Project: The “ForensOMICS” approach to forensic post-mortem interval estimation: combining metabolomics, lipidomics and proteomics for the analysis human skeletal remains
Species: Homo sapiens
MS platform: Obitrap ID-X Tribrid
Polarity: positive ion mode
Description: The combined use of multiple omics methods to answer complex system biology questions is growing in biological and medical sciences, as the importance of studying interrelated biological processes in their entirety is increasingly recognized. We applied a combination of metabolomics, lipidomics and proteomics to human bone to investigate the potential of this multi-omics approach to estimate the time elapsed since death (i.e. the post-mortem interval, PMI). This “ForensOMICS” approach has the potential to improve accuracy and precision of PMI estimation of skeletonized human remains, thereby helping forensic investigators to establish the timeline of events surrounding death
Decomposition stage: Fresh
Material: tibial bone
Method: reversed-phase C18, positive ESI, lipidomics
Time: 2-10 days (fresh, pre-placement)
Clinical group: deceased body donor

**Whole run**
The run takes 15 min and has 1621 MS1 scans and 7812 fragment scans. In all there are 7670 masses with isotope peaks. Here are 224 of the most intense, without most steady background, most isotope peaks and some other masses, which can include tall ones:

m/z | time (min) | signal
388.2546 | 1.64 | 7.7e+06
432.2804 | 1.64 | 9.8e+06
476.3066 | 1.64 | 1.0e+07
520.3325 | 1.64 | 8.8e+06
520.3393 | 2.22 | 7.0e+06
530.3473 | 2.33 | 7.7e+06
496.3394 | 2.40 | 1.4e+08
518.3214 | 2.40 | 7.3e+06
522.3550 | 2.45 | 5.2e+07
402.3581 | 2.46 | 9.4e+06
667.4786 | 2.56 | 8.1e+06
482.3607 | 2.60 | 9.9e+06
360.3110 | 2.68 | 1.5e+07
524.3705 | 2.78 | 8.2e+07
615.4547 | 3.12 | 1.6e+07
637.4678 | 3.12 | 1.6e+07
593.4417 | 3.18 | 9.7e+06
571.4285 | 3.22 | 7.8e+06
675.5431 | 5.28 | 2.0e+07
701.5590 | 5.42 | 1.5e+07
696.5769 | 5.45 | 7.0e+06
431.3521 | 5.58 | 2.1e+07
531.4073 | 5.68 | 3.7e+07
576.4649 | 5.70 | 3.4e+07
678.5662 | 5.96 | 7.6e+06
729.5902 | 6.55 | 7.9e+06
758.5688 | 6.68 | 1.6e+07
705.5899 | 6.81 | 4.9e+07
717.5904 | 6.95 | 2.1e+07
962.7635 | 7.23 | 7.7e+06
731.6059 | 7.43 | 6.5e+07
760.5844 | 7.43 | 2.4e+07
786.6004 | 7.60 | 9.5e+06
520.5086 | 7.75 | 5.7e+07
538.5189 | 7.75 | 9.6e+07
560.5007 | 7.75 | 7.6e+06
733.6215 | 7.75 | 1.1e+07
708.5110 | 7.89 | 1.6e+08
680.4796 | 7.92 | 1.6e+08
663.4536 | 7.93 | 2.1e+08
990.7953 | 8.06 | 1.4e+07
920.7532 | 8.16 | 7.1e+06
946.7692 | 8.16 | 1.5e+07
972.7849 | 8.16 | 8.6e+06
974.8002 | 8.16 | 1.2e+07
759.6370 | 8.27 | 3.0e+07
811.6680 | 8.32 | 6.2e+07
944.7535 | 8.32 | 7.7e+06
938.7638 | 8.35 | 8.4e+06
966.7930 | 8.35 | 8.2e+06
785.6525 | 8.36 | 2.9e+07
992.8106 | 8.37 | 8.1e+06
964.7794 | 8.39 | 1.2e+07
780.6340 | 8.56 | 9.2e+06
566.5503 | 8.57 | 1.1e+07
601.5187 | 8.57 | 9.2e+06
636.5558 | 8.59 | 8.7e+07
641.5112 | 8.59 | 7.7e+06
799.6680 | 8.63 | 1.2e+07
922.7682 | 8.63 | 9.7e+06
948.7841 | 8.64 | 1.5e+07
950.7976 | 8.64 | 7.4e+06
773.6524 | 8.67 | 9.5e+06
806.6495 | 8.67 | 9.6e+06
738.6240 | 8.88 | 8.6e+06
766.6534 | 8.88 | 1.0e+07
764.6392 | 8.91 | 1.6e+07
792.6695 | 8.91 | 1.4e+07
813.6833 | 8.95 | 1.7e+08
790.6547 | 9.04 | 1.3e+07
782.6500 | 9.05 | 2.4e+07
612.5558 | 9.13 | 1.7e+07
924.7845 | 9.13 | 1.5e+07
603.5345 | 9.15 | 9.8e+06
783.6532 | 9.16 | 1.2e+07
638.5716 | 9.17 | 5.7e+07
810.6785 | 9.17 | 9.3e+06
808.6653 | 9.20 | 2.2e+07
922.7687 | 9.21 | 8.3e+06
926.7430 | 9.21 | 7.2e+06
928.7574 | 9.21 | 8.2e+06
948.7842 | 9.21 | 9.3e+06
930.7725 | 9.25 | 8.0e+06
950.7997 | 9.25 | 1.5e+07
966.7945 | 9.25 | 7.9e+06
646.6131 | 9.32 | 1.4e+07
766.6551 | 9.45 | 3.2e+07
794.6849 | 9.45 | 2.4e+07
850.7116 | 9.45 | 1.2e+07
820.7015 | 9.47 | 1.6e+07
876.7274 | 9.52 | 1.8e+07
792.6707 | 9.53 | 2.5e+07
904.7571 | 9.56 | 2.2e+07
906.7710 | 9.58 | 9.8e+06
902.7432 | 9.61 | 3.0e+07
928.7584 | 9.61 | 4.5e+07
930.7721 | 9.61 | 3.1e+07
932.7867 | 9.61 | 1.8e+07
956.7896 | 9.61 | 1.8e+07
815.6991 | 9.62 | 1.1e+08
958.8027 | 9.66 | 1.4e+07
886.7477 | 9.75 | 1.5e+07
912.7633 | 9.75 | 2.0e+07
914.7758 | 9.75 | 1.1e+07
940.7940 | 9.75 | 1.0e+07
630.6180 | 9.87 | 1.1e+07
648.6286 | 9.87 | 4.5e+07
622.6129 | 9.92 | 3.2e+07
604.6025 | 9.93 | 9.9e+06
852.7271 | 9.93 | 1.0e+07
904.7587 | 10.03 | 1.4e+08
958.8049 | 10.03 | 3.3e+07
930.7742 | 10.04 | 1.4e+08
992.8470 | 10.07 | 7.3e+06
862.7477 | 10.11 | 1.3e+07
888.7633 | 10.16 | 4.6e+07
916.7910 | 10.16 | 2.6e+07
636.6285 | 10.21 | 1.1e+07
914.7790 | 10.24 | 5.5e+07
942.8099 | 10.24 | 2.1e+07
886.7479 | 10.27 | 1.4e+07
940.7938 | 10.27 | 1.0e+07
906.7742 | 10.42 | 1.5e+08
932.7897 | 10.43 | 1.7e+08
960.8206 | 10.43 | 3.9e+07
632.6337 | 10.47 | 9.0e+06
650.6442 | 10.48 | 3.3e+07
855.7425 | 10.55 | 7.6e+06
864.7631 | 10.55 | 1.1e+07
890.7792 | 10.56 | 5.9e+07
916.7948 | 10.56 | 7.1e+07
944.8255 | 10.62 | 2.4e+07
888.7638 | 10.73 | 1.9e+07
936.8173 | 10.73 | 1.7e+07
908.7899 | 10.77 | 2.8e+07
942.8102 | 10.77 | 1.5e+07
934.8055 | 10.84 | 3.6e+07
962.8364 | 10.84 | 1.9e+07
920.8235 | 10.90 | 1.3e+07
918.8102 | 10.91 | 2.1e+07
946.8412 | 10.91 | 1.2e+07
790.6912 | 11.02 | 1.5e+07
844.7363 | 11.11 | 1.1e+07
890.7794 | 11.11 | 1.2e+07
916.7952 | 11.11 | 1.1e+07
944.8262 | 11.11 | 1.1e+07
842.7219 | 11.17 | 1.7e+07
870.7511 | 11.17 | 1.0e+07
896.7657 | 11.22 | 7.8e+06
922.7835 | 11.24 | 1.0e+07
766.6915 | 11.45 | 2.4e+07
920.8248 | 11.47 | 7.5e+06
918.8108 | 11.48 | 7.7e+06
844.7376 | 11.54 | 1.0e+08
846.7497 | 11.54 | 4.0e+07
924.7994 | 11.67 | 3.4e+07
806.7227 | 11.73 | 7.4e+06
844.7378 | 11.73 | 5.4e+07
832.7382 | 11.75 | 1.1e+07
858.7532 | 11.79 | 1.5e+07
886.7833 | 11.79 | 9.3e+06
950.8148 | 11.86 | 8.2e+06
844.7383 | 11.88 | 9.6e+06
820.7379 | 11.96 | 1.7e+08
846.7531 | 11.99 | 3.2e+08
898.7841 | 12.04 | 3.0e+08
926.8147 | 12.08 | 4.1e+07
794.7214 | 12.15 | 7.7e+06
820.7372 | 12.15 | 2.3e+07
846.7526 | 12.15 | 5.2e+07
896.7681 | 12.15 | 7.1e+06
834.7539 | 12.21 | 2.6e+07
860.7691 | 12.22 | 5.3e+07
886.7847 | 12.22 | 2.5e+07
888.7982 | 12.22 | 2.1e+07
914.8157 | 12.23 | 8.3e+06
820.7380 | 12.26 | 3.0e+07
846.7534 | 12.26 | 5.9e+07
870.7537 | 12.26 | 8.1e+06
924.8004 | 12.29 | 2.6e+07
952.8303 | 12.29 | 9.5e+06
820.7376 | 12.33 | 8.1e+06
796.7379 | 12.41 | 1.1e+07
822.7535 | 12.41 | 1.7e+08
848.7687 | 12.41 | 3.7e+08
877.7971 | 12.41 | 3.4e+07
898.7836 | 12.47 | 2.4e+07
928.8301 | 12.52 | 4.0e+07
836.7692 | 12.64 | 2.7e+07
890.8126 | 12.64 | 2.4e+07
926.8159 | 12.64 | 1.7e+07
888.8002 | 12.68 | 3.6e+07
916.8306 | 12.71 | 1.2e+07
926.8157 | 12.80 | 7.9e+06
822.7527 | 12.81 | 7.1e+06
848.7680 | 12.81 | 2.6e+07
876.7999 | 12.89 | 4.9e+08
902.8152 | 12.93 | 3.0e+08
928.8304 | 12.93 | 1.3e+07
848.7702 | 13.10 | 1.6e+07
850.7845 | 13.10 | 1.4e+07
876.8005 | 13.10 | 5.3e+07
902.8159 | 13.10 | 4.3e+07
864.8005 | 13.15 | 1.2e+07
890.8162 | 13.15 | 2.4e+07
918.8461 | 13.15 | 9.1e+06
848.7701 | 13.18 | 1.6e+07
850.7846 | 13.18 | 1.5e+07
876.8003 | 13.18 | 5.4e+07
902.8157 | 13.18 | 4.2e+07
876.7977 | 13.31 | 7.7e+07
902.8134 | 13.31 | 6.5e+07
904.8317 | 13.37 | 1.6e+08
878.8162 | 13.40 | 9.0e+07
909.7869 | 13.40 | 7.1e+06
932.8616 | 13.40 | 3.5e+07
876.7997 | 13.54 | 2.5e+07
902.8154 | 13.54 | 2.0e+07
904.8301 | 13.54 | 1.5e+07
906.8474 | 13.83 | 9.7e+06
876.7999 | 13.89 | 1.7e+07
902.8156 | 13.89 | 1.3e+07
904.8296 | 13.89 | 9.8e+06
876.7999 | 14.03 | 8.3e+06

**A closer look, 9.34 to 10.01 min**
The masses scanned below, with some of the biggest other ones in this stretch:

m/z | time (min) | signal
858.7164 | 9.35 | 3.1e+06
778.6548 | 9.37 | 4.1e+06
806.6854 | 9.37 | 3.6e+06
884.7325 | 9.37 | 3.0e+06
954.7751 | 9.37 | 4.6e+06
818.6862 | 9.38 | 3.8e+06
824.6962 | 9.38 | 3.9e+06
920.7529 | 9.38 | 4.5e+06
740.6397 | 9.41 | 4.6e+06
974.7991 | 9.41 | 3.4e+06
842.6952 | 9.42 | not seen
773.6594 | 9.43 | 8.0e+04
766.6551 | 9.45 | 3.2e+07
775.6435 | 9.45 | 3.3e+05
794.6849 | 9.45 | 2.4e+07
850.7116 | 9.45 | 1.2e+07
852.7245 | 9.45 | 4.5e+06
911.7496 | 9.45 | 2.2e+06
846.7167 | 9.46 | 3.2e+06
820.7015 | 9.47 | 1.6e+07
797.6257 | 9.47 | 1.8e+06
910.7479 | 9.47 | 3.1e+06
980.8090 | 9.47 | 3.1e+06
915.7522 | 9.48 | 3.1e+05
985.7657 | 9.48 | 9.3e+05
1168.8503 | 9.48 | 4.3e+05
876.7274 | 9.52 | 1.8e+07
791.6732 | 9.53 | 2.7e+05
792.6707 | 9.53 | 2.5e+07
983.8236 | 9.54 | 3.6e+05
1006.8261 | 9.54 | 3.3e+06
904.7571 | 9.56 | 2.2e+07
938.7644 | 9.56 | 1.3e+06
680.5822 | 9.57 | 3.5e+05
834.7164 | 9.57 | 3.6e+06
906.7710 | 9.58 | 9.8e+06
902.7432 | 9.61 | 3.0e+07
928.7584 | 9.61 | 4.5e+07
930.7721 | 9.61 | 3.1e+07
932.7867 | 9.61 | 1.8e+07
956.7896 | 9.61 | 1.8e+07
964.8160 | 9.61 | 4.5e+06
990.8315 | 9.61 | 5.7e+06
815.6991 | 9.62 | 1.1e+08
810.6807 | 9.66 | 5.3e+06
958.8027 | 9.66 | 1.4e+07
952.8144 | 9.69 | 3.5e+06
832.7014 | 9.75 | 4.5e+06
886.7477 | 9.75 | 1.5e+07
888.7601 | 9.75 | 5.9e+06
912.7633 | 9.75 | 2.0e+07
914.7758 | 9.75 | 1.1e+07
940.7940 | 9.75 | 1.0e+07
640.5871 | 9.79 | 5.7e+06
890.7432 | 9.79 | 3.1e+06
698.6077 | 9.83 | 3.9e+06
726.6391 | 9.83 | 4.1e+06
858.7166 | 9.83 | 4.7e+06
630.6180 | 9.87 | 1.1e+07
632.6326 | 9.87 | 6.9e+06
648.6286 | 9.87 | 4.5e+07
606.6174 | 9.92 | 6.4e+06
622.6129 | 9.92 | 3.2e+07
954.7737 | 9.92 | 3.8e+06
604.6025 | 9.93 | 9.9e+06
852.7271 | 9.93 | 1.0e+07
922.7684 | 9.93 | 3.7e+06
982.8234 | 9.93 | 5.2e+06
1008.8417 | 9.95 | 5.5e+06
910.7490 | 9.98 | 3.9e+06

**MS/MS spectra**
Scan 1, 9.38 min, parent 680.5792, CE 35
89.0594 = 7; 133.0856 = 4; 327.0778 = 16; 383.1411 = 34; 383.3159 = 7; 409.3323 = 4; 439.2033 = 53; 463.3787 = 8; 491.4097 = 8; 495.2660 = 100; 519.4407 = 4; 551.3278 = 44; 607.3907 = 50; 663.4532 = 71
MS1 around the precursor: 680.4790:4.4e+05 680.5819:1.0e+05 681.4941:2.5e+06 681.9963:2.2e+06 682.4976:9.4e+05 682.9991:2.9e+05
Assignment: Tentative composition C41H78NO6+. Some main peaks are unassigned, so the spectrum may be mixed. The spectrum may be mixed.

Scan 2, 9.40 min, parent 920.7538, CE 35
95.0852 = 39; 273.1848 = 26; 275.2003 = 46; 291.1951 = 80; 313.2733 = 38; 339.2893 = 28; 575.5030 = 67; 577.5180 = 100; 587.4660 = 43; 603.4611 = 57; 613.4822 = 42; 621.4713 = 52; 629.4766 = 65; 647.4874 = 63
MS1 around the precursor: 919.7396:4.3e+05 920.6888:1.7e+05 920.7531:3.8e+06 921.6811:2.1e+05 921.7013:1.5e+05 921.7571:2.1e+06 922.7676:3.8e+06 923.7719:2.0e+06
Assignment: Ion C55H102NO9+, likely [M+NH4]+ of C55H98O9; structure open.
Annotated peaks:
647.4874 C39H67O7+
621.4713 C37H65O7+
603.4611 C37H63O6+
587.4660 C37H63O5+
577.5180 C37H69O4+
575.5030 C37H67O4+
339.2893 C21H39O3+
313.2733 C19H37O3+
291.1951 C18H27O3+
275.2003 C18H27O2+
273.1848 C18H25O2+
95.0852 C7H11+

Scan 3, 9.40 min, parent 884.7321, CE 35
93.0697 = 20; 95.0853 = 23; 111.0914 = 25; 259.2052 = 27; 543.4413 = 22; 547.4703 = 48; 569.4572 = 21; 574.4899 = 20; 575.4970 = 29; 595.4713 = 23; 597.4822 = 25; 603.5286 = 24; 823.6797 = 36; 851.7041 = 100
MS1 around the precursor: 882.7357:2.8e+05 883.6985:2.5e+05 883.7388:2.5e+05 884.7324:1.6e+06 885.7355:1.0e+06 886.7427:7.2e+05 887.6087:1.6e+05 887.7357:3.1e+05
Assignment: Tentative composition C55H98NO7+. This ion alone may not settle the call.
Annotated peaks:
823.6797 C53H91O6+ (C2H7NO lost)
595.4713 C39H63O4+
569.4572 C37H61O4+
547.4703 C35H63O4+
543.4413 C35H59O4+
259.2052 C18H27O+
95.0853 C7H11+
93.0697 C7H9+

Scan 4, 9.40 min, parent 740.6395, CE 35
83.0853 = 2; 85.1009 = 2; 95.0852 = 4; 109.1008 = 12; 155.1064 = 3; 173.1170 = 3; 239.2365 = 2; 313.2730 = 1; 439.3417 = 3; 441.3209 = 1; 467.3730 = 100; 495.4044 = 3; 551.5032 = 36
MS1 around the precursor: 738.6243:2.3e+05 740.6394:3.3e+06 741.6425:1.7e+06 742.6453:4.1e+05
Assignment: Tentative composition C44H86NO7+.
Annotated peaks:
551.5032 C35H67O4+
467.3730 C28H51O5+
109.1008 C8H13+

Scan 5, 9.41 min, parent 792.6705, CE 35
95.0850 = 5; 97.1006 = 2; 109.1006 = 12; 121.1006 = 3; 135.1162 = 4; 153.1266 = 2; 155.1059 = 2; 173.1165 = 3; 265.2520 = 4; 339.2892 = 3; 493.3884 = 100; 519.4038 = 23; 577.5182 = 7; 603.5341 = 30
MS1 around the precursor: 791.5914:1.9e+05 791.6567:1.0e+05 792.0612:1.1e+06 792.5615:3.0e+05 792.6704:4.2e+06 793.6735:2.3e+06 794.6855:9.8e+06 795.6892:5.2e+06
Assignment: Tentative composition C48H90NO7+.
Annotated peaks:
603.5341 C39H71O4+
577.5182 C37H69O4+
519.4038 C32H55O5+
493.3884 C30H53O5+
265.2520 C18H33O+
135.1162 C10H15+
109.1006 C8H13+
95.0850 C7H11+

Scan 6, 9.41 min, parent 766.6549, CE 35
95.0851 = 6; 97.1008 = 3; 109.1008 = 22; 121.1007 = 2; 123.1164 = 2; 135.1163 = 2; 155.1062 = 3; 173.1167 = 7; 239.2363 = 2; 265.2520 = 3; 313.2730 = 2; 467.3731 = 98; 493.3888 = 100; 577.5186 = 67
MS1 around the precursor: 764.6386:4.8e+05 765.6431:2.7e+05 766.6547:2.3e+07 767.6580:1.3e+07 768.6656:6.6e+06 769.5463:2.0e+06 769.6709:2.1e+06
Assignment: Tentative composition C46H88NO7+.
Annotated peaks:
577.5186 C37H69O4+
493.3888 C30H53O5+
467.3731 C28H51O5+
173.1167 C9H17O3+
109.1008 C8H13+
95.0851 C7H11+

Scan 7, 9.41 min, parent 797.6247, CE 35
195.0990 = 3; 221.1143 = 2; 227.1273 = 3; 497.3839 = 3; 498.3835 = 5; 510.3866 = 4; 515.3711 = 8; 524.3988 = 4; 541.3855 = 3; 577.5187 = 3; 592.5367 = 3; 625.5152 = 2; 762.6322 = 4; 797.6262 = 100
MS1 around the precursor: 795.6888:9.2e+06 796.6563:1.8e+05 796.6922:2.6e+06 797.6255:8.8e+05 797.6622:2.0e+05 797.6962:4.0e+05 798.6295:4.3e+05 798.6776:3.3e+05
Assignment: Tentative composition C48H86NaO7+.
Annotated peaks:
797.6262 C48H86NaO7+ (precursor)
577.5187 C37H69O4+
541.3855 C32H54NaO5+
497.3839 C29H53O6+
227.1273 C12H19O4+
221.1143 C11H18NaO3+
195.0990 C9H16NaO3+

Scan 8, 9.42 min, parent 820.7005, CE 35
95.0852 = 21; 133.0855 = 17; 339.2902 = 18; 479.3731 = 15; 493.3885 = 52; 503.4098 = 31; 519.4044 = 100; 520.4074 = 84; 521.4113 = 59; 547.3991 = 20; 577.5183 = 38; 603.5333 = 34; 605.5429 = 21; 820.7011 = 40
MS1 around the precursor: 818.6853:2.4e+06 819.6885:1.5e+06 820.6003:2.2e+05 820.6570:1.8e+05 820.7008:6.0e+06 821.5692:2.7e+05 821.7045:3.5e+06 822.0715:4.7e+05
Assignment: Ion C50H94NO7+, likely [M+NH4]+ of C50H90O7; structure open.
Annotated peaks:
820.7011 C50H94NO7+ (precursor)
603.5333 C39H71O4+
577.5183 C37H69O4+
519.4044 C32H55O5+
503.4098 C32H55O4+
493.3885 C30H53O5+
479.3731 C29H51O5+
339.2902 C24H37N+•
95.0852 C7H11+

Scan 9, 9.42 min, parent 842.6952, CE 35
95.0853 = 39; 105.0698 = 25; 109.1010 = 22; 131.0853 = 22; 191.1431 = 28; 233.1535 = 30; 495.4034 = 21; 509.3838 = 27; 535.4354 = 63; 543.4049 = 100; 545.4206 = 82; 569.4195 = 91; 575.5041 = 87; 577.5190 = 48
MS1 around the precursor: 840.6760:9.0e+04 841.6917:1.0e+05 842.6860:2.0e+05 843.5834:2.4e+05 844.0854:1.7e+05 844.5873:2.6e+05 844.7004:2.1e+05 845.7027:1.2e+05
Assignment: By mass alone: 131.0853 C10H11+, 109.1010 C8H13+, 105.0698 C8H9+, 95.0853 C7H11+.

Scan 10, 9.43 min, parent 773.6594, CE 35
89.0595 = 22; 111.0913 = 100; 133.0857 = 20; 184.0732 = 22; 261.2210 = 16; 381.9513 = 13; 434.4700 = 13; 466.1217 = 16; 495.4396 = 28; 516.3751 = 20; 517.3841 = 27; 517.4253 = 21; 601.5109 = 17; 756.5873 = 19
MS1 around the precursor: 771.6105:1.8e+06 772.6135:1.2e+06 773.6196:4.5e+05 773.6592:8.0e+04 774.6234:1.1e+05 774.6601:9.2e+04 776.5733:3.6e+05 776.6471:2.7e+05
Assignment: By mass alone: 133.0857 C6H13O3+, 111.0913 C6H11N2+, 89.0595 C4H9O2+. Often a marker: 133.0857 (polyethylene glycol unit), 89.0595 (polyethylene glycol unit); isomers are possible. The spectrum may be mixed.

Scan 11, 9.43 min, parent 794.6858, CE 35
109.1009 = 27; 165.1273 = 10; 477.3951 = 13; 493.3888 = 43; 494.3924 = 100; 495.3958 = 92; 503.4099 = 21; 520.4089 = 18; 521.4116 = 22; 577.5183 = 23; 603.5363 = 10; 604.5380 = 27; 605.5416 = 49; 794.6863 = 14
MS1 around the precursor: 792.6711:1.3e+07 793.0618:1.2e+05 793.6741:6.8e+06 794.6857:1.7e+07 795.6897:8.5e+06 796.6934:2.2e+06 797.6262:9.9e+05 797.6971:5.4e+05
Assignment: Tentative composition C48H92NO7+.

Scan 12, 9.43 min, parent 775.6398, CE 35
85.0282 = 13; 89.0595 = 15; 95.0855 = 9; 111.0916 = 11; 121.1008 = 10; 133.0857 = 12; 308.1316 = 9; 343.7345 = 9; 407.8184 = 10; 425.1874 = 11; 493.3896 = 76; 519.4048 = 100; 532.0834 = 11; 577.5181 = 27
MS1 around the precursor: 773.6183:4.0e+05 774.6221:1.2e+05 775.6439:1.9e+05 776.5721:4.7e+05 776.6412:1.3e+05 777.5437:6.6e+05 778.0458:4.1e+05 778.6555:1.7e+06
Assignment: Tentative composition C48H87O7+.
Annotated peaks:
577.5181 C37H69O4+
519.4048 C32H55O5+
121.1008 C9H13+
95.0855 C7H11+
85.0282 C4H5O2+

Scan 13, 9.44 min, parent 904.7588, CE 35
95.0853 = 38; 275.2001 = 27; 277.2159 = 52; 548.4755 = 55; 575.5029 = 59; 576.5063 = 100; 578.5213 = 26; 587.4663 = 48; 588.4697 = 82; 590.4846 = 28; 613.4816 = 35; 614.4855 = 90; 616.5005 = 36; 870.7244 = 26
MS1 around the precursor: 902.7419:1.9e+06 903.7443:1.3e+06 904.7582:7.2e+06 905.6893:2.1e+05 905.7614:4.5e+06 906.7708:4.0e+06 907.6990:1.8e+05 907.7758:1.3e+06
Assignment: Tentative composition C55H102NO8+.

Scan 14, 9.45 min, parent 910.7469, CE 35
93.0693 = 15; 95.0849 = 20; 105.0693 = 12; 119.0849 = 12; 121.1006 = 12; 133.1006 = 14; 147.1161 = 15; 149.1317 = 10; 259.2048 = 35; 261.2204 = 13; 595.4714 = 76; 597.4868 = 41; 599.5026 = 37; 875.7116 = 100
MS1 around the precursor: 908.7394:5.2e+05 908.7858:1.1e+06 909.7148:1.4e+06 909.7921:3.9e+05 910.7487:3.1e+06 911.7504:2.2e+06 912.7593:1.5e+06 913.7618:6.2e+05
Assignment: Ion C57H100NO7+, likely [M+NH4]+ of C57H96O7; structure open.
Annotated peaks:
875.7116 C57H95O6+ (H2O + NH3 lost)
599.5026 C39H67O4+
597.4868 C39H65O4+
595.4714 C39H63O4+
261.2204 C18H29O+
259.2048 C18H27O+
149.1317 C11H17+
147.1161 C11H15+
133.1006 C10H13+
121.1006 C9H13+
119.0849 C9H11+
105.0693 C8H9+
95.0849 C7H11+
93.0693 C7H9+

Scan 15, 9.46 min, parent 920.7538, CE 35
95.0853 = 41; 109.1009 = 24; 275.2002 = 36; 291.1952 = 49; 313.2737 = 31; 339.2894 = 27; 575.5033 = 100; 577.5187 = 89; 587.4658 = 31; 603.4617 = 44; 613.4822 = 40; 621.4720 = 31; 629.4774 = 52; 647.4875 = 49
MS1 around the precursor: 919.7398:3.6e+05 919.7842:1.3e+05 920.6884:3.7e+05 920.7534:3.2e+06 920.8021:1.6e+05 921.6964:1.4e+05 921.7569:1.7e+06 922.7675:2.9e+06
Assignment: Ion C55H102NO9+, likely [M+NH4]+ of C55H98O9; structure open. Class: Glycerolipids.
Annotated peaks:
647.4875 C39H67O7+
621.4720 C37H65O7+
603.4617 C37H63O6+
587.4658 C37H63O5+
577.5187 C37H69O4+
575.5033 C37H67O4+
339.2894 C21H39O3+
313.2737 C19H37O3+
291.1952 C18H27O3+
275.2002 C18H27O2+
109.1009 C8H13+
95.0853 C7H11+

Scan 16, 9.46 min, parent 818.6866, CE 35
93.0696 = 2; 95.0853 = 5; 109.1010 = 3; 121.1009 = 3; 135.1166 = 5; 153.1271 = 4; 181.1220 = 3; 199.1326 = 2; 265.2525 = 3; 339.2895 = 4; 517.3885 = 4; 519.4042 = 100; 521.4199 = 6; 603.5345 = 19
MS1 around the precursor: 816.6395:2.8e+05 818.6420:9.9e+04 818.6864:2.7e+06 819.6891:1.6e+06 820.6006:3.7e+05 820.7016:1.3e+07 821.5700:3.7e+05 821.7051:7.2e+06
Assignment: Tentative composition C50H92NO7+.
Annotated peaks:
603.5345 C39H71O4+
521.4199 C32H57O5+
519.4042 C32H55O5+
339.2895 C21H39O3+
153.1271 C10H17O+
135.1166 C10H15+
95.0853 C7H11+

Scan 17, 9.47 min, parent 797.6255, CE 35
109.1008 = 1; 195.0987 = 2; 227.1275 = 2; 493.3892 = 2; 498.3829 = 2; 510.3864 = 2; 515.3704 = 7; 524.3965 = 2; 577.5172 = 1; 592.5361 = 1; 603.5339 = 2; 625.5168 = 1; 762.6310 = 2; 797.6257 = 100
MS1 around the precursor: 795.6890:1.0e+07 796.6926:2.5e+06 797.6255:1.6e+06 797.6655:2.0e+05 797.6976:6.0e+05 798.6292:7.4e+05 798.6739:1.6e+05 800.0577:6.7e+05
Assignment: Tentative composition C48H86NaO7+.
Annotated peaks:
797.6257 C48H86NaO7+ (precursor)
603.5339 C39H71O4+
493.3892 C30H53O5+
227.1275 C12H19O4+
195.0987 C9H16NaO3+
109.1008 C8H13+

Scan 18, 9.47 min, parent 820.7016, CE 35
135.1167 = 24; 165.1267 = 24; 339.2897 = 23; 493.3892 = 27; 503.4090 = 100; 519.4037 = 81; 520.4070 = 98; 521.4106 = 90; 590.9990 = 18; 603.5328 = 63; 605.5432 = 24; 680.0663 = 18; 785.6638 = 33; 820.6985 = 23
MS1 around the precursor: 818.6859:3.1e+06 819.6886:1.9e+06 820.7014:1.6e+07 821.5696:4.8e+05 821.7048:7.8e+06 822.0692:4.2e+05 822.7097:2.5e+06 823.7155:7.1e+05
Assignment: Tentative composition C50H94NO7+.
Annotated peaks:
820.6985 C50H94NO7+ (precursor)
785.6638 C50H89O6+ (H2O + NH3 lost)
603.5328 C39H71O4+
519.4037 C32H55O5+
503.4090 C32H55O4+
493.3892 C30H53O5+
339.2897 C21H39O3+
165.1267 C11H17O+
135.1167 C10H15+

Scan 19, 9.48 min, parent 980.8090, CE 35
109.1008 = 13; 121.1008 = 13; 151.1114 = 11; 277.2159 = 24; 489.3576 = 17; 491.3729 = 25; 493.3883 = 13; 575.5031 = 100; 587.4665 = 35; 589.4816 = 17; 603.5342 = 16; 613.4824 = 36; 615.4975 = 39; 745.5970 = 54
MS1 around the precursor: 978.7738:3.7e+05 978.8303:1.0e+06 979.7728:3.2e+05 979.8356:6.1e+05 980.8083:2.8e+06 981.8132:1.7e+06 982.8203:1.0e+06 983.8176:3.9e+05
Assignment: By mass alone: 151.1114 C10H15O+, 121.1008 C9H13+, 109.1008 C8H13+.

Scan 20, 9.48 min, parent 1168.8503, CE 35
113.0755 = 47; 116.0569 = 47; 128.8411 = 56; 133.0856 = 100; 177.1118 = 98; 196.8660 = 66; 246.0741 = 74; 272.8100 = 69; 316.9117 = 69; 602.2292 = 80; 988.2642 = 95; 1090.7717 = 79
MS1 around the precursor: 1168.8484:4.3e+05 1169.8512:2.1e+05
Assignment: Tentative composition C58H122NO21+. This scan alone may not settle the call. Some main peaks are unassigned, so the spectrum may be mixed.

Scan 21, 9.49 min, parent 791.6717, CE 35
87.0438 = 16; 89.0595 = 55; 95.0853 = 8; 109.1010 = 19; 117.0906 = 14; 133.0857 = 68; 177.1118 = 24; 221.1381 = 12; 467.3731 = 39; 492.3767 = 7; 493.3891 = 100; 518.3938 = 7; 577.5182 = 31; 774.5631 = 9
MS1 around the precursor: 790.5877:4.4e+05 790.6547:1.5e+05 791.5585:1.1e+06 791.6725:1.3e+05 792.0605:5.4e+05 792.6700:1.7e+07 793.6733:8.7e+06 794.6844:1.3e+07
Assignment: By mass alone: 133.0857 C6H13O3+, 117.0906 C6H13O2+, 109.1010 C8H13+, 95.0853 C7H11+, 89.0595 C4H9O2+, 87.0438 C4H7O2+. Often a marker: 133.0857 (polyethylene glycol unit), 89.0595 (polyethylene glycol unit); isomers are possible. The spectrum may be mixed.

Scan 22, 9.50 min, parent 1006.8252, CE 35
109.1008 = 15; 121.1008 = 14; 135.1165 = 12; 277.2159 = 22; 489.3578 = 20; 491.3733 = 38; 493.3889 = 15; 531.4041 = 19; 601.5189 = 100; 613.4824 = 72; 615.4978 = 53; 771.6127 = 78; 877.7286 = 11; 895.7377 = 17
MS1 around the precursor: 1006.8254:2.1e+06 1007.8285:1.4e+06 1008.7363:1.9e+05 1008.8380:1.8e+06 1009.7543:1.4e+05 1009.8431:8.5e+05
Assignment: By mass alone: 135.1165 C10H15+, 121.1008 C9H13+, 109.1008 C8H13+.

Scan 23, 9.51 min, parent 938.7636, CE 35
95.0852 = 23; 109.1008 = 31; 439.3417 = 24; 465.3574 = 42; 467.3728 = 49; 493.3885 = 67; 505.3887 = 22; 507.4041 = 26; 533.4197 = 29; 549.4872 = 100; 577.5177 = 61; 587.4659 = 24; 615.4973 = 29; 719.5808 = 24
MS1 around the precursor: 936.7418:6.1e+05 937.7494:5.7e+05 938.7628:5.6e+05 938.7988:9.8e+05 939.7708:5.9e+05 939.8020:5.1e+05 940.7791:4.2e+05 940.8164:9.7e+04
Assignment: By mass alone: 109.1008 C8H13+, 95.0852 C7H11+. The spectrum may be mixed.

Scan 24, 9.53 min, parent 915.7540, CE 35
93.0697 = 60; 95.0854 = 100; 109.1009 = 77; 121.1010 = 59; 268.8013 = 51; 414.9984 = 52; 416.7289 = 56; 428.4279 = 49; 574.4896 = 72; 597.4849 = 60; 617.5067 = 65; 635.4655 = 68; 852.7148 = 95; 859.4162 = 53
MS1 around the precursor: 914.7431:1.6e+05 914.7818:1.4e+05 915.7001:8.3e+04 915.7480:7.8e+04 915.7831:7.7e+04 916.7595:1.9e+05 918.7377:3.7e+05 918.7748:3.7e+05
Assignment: By mass alone: 121.1010 C9H13+, 109.1009 C8H13+, 95.0854 C7H11+, 93.0697 C7H9+. The spectrum may be mixed.

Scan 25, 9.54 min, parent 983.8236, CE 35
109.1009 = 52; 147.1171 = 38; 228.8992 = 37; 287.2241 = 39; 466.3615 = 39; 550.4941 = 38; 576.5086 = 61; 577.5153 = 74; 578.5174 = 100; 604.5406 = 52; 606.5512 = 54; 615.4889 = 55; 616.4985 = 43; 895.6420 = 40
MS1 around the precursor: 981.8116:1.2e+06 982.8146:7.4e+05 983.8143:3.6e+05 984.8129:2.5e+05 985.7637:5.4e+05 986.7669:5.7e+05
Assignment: By mass alone: 147.1171 C11H15+, 109.1009 C8H13+.

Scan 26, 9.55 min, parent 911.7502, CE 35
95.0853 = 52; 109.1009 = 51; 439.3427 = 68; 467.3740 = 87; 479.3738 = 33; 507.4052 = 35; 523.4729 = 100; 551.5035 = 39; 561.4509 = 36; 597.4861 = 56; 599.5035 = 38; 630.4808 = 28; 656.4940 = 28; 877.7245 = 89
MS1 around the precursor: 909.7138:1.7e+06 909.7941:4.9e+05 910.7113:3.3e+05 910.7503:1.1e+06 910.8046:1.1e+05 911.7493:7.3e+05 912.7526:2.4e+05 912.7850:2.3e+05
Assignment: The ion is C57H100NO7+. What was isolated is the M+1 isotope of that ion.

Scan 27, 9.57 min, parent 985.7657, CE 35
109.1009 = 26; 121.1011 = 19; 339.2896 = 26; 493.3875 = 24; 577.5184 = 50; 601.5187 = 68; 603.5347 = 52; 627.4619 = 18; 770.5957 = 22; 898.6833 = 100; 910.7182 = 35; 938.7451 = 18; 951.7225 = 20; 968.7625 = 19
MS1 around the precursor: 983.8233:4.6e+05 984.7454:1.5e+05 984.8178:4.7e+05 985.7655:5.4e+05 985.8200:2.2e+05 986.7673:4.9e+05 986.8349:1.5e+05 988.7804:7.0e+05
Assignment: By mass alone: 121.1011 C9H13+, 109.1009 C8H13+.

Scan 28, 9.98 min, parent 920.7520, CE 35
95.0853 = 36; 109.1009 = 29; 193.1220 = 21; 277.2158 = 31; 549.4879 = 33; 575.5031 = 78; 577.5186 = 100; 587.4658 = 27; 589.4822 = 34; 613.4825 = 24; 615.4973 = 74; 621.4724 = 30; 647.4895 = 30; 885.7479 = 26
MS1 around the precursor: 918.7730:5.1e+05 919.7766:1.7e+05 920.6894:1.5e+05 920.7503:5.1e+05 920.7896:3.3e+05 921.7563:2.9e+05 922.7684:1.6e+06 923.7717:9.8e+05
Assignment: By mass alone: 109.1009 C8H13+, 95.0853 C7H11+.

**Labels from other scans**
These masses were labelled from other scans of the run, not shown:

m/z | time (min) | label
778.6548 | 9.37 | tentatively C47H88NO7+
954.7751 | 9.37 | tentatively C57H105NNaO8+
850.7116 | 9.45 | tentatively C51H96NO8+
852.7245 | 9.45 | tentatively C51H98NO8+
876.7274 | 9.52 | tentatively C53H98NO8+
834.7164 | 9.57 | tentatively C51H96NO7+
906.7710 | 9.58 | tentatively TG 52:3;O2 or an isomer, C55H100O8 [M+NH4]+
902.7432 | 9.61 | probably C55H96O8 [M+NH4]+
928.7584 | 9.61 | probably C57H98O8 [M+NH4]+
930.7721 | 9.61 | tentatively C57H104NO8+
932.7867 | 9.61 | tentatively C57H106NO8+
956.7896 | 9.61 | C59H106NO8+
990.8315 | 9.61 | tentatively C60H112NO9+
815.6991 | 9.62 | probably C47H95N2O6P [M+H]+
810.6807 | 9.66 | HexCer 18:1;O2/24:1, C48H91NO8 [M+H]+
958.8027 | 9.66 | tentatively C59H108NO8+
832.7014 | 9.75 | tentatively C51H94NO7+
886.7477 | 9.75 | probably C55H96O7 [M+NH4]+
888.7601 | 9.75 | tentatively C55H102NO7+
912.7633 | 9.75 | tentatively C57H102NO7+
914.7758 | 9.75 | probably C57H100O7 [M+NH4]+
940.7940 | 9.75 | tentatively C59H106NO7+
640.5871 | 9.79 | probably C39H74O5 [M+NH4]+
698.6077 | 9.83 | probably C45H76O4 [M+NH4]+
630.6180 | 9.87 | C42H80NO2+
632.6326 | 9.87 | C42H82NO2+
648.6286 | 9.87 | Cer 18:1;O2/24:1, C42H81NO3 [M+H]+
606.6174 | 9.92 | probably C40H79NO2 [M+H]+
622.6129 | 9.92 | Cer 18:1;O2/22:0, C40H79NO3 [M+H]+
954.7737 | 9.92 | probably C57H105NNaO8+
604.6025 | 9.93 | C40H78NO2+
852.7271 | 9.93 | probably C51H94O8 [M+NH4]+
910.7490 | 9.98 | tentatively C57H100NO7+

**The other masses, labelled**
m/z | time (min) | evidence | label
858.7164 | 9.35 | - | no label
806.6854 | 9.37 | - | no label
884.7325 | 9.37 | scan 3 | tentatively C55H98NO7+
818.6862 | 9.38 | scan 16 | tentatively C50H92NO7+
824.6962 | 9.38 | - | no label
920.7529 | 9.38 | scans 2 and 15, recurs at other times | probably C55H98O9 [M+NH4]+ (perhaps background, or a peak's tail)
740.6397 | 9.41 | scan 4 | tentatively C44H86NO7+
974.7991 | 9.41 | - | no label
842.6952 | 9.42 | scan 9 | no label
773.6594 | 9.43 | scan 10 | no label
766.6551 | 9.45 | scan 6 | tentatively C46H88NO7+
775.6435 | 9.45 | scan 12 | tentatively C48H87O7+
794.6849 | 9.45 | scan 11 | tentatively C48H92NO7+
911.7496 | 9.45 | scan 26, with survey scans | probably an isotope peak of 910.7479
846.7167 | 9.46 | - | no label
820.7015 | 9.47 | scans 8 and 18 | probably C50H90O7 [M+NH4]+
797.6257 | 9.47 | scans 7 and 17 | tentatively C48H86NaO7+
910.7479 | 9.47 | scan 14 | probably C57H96O7 [M+NH4]+
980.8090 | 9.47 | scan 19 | no label
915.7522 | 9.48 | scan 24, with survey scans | probably an isotope peak of 912.7532
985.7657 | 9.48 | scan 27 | no label
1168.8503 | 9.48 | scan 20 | tentatively C58H122NO21+ (the spectrum may be mixed)
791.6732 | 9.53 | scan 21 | no label
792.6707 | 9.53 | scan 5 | tentatively C48H90NO7+
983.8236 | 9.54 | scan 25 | no label
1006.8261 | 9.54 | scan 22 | no label
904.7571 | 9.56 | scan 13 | tentatively C55H102NO8+
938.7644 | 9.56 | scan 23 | no label
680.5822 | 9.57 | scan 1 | tentatively C41H78NO6+ (the spectrum may be mixed)
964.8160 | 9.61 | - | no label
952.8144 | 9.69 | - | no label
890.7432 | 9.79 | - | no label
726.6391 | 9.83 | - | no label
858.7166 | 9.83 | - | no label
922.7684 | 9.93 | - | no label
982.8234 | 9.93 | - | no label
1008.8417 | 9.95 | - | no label